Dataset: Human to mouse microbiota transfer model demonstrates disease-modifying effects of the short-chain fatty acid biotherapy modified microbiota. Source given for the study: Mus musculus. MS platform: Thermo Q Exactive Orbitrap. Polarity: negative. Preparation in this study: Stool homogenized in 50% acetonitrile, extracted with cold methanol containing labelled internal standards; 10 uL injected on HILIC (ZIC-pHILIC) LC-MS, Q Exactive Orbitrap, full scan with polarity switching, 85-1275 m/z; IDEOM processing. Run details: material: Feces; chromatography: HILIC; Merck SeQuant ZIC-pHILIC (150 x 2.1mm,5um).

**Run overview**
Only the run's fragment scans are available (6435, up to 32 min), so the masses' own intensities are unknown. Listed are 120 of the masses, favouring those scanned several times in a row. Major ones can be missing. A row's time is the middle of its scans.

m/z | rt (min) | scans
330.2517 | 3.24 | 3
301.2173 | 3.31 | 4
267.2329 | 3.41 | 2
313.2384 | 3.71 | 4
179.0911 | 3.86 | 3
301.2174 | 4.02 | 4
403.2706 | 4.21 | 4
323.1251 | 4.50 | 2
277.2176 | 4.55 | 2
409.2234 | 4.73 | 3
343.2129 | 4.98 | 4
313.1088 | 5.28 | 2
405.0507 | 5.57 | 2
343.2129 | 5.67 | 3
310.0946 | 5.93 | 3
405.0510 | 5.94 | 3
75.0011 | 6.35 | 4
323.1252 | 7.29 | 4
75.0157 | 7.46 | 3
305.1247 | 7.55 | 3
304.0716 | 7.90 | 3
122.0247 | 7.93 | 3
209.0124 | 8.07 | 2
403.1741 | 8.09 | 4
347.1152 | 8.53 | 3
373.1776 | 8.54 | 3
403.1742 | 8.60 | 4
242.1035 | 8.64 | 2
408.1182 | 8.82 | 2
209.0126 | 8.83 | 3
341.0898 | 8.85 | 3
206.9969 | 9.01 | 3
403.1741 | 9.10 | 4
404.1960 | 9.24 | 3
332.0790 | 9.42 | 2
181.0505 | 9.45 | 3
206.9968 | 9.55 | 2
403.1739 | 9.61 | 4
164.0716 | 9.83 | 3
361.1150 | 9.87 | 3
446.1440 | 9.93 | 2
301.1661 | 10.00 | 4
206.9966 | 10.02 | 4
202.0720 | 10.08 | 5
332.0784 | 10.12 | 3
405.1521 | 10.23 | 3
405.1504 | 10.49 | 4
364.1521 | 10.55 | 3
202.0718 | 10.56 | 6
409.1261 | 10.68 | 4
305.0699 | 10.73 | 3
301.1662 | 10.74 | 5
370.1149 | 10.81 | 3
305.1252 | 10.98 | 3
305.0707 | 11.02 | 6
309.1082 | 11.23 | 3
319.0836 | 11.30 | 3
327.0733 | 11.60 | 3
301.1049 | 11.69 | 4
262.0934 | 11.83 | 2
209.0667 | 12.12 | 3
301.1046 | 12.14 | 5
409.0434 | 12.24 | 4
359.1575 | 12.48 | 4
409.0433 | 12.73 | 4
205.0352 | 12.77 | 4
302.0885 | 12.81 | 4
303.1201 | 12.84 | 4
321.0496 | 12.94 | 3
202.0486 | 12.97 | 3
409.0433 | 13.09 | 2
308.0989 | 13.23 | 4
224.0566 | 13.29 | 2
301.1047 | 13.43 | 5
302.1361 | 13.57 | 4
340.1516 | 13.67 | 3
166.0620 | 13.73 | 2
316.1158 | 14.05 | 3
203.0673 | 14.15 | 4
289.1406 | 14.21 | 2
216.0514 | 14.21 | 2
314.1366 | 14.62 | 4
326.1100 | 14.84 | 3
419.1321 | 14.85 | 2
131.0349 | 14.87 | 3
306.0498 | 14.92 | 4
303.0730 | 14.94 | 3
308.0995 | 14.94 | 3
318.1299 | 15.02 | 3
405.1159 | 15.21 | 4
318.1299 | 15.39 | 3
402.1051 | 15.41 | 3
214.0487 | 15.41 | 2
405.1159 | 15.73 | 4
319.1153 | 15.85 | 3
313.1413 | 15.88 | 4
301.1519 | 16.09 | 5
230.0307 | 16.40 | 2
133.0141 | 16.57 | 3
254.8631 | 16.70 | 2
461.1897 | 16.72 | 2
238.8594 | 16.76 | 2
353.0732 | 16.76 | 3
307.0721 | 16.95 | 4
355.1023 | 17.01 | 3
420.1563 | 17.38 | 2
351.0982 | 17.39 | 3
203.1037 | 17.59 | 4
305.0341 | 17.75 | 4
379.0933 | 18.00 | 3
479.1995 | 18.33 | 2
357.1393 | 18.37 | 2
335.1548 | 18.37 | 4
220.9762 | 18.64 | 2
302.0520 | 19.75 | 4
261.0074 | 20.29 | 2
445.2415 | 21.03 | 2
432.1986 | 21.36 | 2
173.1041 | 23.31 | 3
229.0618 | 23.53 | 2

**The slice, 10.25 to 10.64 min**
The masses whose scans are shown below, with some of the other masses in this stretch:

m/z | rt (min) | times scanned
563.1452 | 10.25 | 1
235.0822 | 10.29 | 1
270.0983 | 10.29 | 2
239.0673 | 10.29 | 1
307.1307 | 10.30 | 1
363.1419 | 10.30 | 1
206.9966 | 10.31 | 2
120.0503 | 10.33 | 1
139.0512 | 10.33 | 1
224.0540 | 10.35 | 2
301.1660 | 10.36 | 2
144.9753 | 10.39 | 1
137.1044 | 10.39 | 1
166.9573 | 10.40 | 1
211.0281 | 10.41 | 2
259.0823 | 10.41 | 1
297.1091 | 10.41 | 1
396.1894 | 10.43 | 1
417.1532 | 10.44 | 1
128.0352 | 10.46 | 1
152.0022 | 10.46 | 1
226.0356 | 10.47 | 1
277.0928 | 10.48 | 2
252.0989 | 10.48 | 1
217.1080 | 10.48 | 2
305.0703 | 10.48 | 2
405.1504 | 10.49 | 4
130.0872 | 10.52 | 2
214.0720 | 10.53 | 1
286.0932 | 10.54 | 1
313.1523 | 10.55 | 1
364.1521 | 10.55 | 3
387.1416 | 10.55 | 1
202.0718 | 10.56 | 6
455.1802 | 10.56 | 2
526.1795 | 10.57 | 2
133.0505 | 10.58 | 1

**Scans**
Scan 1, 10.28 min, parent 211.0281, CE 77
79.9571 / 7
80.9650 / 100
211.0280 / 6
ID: C6H11O6S-; most likely C6H12O6S as [M-H]-. No structure assigned. (p = 0.99).
Peak formulas, by exact mass:
  m/z 211.0280 precursor
  m/z 80.9650 HO3S-

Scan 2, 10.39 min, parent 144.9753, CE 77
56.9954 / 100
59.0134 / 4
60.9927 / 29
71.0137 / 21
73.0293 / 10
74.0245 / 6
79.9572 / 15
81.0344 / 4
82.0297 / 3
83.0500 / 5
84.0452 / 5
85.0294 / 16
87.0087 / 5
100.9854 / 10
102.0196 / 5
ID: No confident match or formula.

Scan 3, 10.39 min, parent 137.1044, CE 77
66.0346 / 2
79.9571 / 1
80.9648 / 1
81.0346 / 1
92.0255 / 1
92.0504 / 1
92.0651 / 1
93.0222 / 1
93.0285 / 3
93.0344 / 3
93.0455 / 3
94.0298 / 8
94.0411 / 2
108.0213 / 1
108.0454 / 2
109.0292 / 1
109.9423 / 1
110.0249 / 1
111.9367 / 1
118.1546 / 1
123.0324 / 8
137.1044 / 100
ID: Unknown.

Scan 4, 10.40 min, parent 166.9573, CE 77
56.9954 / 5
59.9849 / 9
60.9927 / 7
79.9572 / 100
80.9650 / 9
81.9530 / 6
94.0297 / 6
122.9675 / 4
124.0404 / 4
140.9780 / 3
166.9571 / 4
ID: Likely inorganic or metal-containing ion. (p = 0.80)

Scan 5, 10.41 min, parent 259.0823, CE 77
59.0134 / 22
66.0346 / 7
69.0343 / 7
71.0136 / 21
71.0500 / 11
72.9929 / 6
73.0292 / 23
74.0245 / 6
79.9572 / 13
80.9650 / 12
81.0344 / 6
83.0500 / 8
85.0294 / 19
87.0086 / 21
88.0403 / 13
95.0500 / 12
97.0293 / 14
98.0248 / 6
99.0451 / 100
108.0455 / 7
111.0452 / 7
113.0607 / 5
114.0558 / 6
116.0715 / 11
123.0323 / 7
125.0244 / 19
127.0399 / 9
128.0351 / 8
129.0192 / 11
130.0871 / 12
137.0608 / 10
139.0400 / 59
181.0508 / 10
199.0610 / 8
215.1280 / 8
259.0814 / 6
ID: Ion formula probably C11H15O7-. (p = 0.87).
Peak formulas, by exact mass:
  m/z 259.0814 precursor
  m/z 199.0610 C9H11O5- loss of C2H4O2
  m/z 181.0508 C9H9O4- loss of C2H6O3
  m/z 139.0400 C7H7O3-
  m/z 137.0608 C8H9O2-
  m/z 129.0192 C5H5O4-
  m/z 127.0399 C6H7O3-
  m/z 125.0244 C6H5O3-
  m/z 113.0607 C6H9O2-
  m/z 111.0452 C6H7O2-
  m/z 99.0451 C5H7O2-
  m/z 97.0293 C5H5O2-
  m/z 95.0500 C6H7O-
  m/z 87.0086 C3H3O3-
  m/z 85.0294 C4H5O2-
  m/z 83.0500 C5H7O-
  m/z 81.0344 C5H5O-
  m/z 73.0292 C3H5O2-
  m/z 72.9929 C2HO3-
  m/z 71.0500 C4H7O-
  m/z 71.0136 C3H3O2-
  m/z 69.0343 C4H5O-
  m/z 59.0134 C2H3O2-

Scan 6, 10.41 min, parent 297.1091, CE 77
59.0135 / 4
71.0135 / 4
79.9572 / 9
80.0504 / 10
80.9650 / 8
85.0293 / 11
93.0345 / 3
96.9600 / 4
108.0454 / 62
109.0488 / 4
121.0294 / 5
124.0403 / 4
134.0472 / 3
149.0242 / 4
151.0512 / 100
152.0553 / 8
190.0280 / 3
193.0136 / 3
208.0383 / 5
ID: Ion formula probably C13H17N2O6-. (p = 0.68).
Peak formulas, by exact mass:
  m/z 151.0512 C7H7N2O2-
  m/z 149.0242 C8H5O3-
  m/z 121.0294 C7H5O2-
  m/z 108.0454 C6H6NO-
  m/z 85.0293 C4H5O2-
  m/z 80.0504 C5H6N-

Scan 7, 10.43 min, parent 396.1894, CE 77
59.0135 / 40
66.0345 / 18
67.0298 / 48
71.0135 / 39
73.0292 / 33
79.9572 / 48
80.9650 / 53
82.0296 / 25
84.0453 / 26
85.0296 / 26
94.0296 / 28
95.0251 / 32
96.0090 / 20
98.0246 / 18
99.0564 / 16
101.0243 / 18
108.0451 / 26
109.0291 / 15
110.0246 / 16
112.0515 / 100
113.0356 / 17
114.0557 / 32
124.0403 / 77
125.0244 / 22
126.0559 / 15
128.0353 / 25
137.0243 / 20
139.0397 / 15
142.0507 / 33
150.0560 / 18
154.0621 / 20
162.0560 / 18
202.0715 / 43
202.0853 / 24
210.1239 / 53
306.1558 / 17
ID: Low-mass fragments fit 154.0621 C6H8N3O2-, 142.0507 C6H8NO3-, 139.0397 C7H7O3-, 128.0353 C5H6NO3-, 126.0559 C6H8NO2-, 125.0244 C6H5O3-, 124.0403 C6H6NO2-, 114.0557 C5H8NO2-, 113.0356 C4H5N2O2-, 112.0515 C4H6N3O-, 110.0246 C5H4NO2-, 109.0291 C6H5O2-, 108.0451 C6H6NO-, 101.0243 C4H5O3-, 99.0564 C4H7N2O-, 98.0246 C4H4NO2-, 96.0090 C4H2NO2-, 95.0251 C4H3N2O-, 94.0296 C5H4NO-, 85.0296 C4H5O2-, 84.0453 C4H6NO-, 82.0296 C4H4NO-, 73.0292 C3H5O2-, 71.0135 C3H3O2-, 67.0298 C3H3N2-, 66.0345 C4H4N-, 59.0135 C2H3O2-.

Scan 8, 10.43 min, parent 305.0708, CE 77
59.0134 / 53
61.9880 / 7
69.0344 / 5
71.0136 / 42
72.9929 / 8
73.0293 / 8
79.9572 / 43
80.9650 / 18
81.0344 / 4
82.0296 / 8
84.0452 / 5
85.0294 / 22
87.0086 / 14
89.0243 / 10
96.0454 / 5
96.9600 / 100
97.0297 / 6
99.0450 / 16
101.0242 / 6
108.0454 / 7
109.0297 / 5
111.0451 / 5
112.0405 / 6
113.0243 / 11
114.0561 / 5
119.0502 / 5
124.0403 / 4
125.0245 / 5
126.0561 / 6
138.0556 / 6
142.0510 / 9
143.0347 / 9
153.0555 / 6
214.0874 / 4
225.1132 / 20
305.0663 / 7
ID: C12H17O7S-; most likely C12H18O7S as [M-H]-. No structure assigned. This scan alone may not settle the call. (p = 0.90) The spectrum may be mixed.
Peak formulas, by exact mass:
  m/z 305.0663 precursor
  m/z 225.1132 C12H17O4- loss of SO3
  m/z 153.0555 C8H9O3-
  m/z 143.0347 C6H7O4-
  m/z 125.0245 C6H5O3-
  m/z 119.0502 C8H7O-
  m/z 113.0243 C5H5O3-
  m/z 111.0451 C6H7O2-
  m/z 109.0297 C6H5O2-
  m/z 101.0242 C4H5O3-
  m/z 99.0450 C5H7O2-
  m/z 97.0297 C5H5O2-
  m/z 96.9600 HO4S-
  m/z 89.0243 C3H5O3-
  m/z 87.0086 C3H3O3-
  m/z 85.0294 C4H5O2-
  m/z 81.0344 C5H5O-
  m/z 80.9650 HO3S-
  m/z 73.0293 C3H5O2-
  m/z 72.9929 C2HO3-
  m/z 71.0136 C3H3O2-
  m/z 69.0344 C4H5O-
  m/z 59.0134 C2H3O2-

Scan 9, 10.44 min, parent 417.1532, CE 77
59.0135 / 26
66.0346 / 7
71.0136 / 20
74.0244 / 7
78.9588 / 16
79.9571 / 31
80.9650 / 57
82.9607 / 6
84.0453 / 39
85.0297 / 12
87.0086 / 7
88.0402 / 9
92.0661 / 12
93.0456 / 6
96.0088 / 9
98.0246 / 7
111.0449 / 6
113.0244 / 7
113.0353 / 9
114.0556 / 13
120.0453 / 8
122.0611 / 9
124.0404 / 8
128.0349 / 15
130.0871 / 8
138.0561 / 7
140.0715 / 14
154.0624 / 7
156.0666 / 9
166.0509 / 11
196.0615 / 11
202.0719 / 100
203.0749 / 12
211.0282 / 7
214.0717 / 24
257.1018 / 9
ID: Low-mass fragments fit 156.0666 C7H10NO3-, 140.0715 C7H10NO2-, 138.0561 C7H8NO2-, 130.0871 C6H12NO2-, 128.0349 C5H6NO3-, 124.0404 C6H6NO2-, 122.0611 C7H8NO-, 114.0556 C5H8NO2-, 113.0353 C4H5N2O2-, 113.0244 C5H5O3-, 111.0449 C6H7O2-, 98.0246 C4H4NO2-, 96.0088 C4H2NO2-, 93.0456 C5H5N2-, 88.0402 C3H6NO2-, 87.0086 C3H3O3-, 85.0297 C4H5O2-, 84.0453 C4H6NO-, 74.0244 C2H4NO2-, 71.0136 C3H3O2-, 66.0346 C4H4N-, 59.0135 C2H3O2-.

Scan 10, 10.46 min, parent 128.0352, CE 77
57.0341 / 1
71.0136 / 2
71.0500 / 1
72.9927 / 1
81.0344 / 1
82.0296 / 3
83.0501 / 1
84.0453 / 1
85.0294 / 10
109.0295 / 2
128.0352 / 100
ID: Ion formula C5H6NO3-; adduct and structure open. (p = 1.00).
Peak formulas, by exact mass:
  m/z 128.0352 precursor
  m/z 85.0294 C4H5O2- loss of HNCO
  m/z 84.0453 C4H6NO- loss of CO2
  m/z 82.0296 C4H4NO- loss of CH2O2
  m/z 72.9927 C2HO3- loss of C3H5N
  m/z 71.0136 C3H3O2- loss of C2H3NO
  m/z 57.0341 C3H5O- loss of C2HNO2

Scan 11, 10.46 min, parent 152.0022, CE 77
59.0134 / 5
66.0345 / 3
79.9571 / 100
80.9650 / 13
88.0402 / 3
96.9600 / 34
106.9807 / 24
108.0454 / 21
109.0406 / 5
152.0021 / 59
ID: C3H6NO4S-; most likely C3H7NO4S as [M-H]-. No structure assigned. (p = 0.93).
Peak formulas, by exact mass:
  m/z 152.0021 precursor
  m/z 106.9807 C2H3O3S- loss of CH3NO
  m/z 96.9600 HO4S- loss of C3H5N
  m/z 80.9650 HO3S- loss of C3H5NO
  m/z 59.0134 C2H3O2- loss of CH3NO2S
Structure candidates for C3H7NO4S [M-H]-, most likely first:
  2-formamidoethanesulfonic acid, O=CNCCS(=O)(=O)O (in silico), p=0.19
  something else, p=0.81

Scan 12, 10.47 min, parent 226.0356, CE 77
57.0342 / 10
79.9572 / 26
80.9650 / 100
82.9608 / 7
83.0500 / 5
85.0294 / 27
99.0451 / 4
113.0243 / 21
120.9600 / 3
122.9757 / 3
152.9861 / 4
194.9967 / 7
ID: Low-mass fragments fit 113.0243 C5H5O3-, 85.0294 C4H5O2-, 83.0500 C5H7O-, 57.0342 C3H5O-. Commonly read as 113.0243 (hexuronic acid or hexose fragment), though other structures fit. The spectrum may be mixed.

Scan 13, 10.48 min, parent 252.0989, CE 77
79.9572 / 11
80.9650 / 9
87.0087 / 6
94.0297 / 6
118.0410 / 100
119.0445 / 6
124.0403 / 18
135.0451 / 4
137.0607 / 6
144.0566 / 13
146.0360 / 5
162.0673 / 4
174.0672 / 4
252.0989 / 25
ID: Ion formula probably C11H14N3O4-. (p = 0.89).
Peak formulas, by exact mass:
  m/z 252.0989 precursor
  m/z 146.0360 C7H4N3O-
  m/z 144.0566 C8H6N3-
  m/z 137.0607 C8H9O2-
  m/z 124.0403 C6H6NO2-
  m/z 118.0410 C6H4N3-
  m/z 94.0297 C5H4NO-
  m/z 87.0087 C3H3O3-

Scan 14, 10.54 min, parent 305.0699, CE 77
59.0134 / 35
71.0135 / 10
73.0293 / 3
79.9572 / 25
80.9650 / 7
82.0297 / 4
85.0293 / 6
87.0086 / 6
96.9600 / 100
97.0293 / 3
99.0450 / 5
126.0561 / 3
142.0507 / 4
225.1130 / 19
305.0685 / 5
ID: C12H17O7S-; most likely C12H18O7S as [M-H]-. No structure assigned. (p = 0.94).
Peak formulas, by exact mass:
  m/z 305.0685 precursor
  m/z 225.1130 C12H17O4- loss of SO3
  m/z 99.0450 C5H7O2-
  m/z 96.9600 HO4S-
  m/z 87.0086 C3H3O3-
  m/z 85.0293 C4H5O2-
  m/z 80.9650 HO3S-
  m/z 71.0135 C3H3O2-
  m/z 59.0134 C2H3O2-

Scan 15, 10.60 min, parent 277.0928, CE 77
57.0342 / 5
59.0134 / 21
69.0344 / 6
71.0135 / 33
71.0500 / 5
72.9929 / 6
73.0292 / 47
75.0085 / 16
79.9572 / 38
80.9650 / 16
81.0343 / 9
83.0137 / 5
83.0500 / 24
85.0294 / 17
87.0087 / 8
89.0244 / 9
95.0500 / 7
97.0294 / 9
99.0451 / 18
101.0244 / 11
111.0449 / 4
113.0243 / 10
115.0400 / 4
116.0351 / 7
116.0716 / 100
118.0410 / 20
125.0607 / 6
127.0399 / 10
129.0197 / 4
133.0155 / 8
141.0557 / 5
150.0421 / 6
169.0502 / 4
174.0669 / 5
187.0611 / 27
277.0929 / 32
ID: Ion formula C11H17O8-; adduct and structure open. (p = 0.93).
Peak formulas, by exact mass:
  m/z 277.0929 precursor
  m/z 187.0611 C8H11O5- loss of C3H6O3
  m/z 141.0557 C7H9O3-
  m/z 127.0399 C6H7O3-
  m/z 125.0607 C7H9O2-
  m/z 113.0243 C5H5O3-
  m/z 101.0244 C4H5O3-
  m/z 99.0451 C5H7O2-
  m/z 97.0294 C5H5O2-
  m/z 95.0500 C6H7O-
  m/z 89.0244 C3H5O3-
  m/z 87.0087 C3H3O3-
  m/z 85.0294 C4H5O2-
  m/z 83.0500 C5H7O-
  m/z 83.0137 C4H3O2-
  m/z 81.0343 C5H5O-
  m/z 75.0085 C2H3O3-
  m/z 73.0292 C3H5O2-
  m/z 72.9929 C2HO3-
  m/z 71.0500 C4H7O-
  m/z 71.0135 C3H3O2-
  m/z 69.0344 C4H5O-
  m/z 59.0134 C2H3O2-
  m/z 57.0342 C3H5O-

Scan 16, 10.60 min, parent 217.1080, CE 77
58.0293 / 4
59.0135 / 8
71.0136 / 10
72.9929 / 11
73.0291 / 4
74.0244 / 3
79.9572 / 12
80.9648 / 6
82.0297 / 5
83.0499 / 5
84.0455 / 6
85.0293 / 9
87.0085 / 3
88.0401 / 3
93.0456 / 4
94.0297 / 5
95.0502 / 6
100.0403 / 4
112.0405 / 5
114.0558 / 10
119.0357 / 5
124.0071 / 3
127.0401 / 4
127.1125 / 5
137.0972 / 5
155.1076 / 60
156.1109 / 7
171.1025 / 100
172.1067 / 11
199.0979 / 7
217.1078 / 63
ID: Ion formula C10H17O5-; adduct and structure open. (p = 1.00).
Peak formulas, by exact mass:
  m/z 217.1078 precursor
  m/z 199.0979 C10H15O4- loss of H2O
  m/z 171.1025 C9H15O3- loss of CH2O2
  m/z 155.1076 C9H15O2- loss of CH2O3
  m/z 137.0972 C9H13O- loss of CH4O4
  m/z 127.1125 C8H15O- loss of C2H2O4
  m/z 119.0357 C4H7O4- loss of C6H10O
  m/z 95.0502 C6H7O-
  m/z 85.0293 C4H5O2-
  m/z 83.0499 C5H7O-
  m/z 72.9929 C2HO3-
  m/z 71.0136 C3H3O2-
  m/z 59.0135 C2H3O2-

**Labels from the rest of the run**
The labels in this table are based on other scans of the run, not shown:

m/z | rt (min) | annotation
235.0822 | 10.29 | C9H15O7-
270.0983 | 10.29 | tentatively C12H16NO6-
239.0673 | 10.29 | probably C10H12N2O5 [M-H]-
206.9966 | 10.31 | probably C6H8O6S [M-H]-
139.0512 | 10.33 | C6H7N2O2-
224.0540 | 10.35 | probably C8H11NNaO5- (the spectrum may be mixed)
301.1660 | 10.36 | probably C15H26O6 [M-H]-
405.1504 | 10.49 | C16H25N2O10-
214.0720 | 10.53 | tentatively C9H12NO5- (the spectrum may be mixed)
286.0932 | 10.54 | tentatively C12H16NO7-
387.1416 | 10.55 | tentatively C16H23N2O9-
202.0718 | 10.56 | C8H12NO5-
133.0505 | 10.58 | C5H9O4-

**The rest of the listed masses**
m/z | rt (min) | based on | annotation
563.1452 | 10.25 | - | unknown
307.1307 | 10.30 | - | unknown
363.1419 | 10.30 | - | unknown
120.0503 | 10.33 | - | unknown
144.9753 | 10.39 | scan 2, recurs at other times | unknown (perhaps background, or a peak's tail)
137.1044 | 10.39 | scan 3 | unknown
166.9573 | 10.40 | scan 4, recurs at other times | probably an inorganic or metal-containing ion (perhaps background, or a peak's tail)
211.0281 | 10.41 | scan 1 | probably C6H12O6S [M-H]-
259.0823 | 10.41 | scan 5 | tentatively C11H15O7-
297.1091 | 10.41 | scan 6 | tentatively C13H17N2O6-
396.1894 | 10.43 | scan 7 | unknown
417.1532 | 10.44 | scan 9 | unknown
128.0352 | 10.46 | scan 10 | C5H6NO3-
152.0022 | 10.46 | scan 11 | probably C3H7NO4S [M-H]-
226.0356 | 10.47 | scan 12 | unknown
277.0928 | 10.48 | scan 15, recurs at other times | C11H17O8- (perhaps background, or a peak's tail)
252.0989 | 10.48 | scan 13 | tentatively C11H14N3O4-
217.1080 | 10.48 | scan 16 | C10H17O5-
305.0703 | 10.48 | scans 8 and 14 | probably C12H18O7S [M-H]- (the spectrum may be mixed)
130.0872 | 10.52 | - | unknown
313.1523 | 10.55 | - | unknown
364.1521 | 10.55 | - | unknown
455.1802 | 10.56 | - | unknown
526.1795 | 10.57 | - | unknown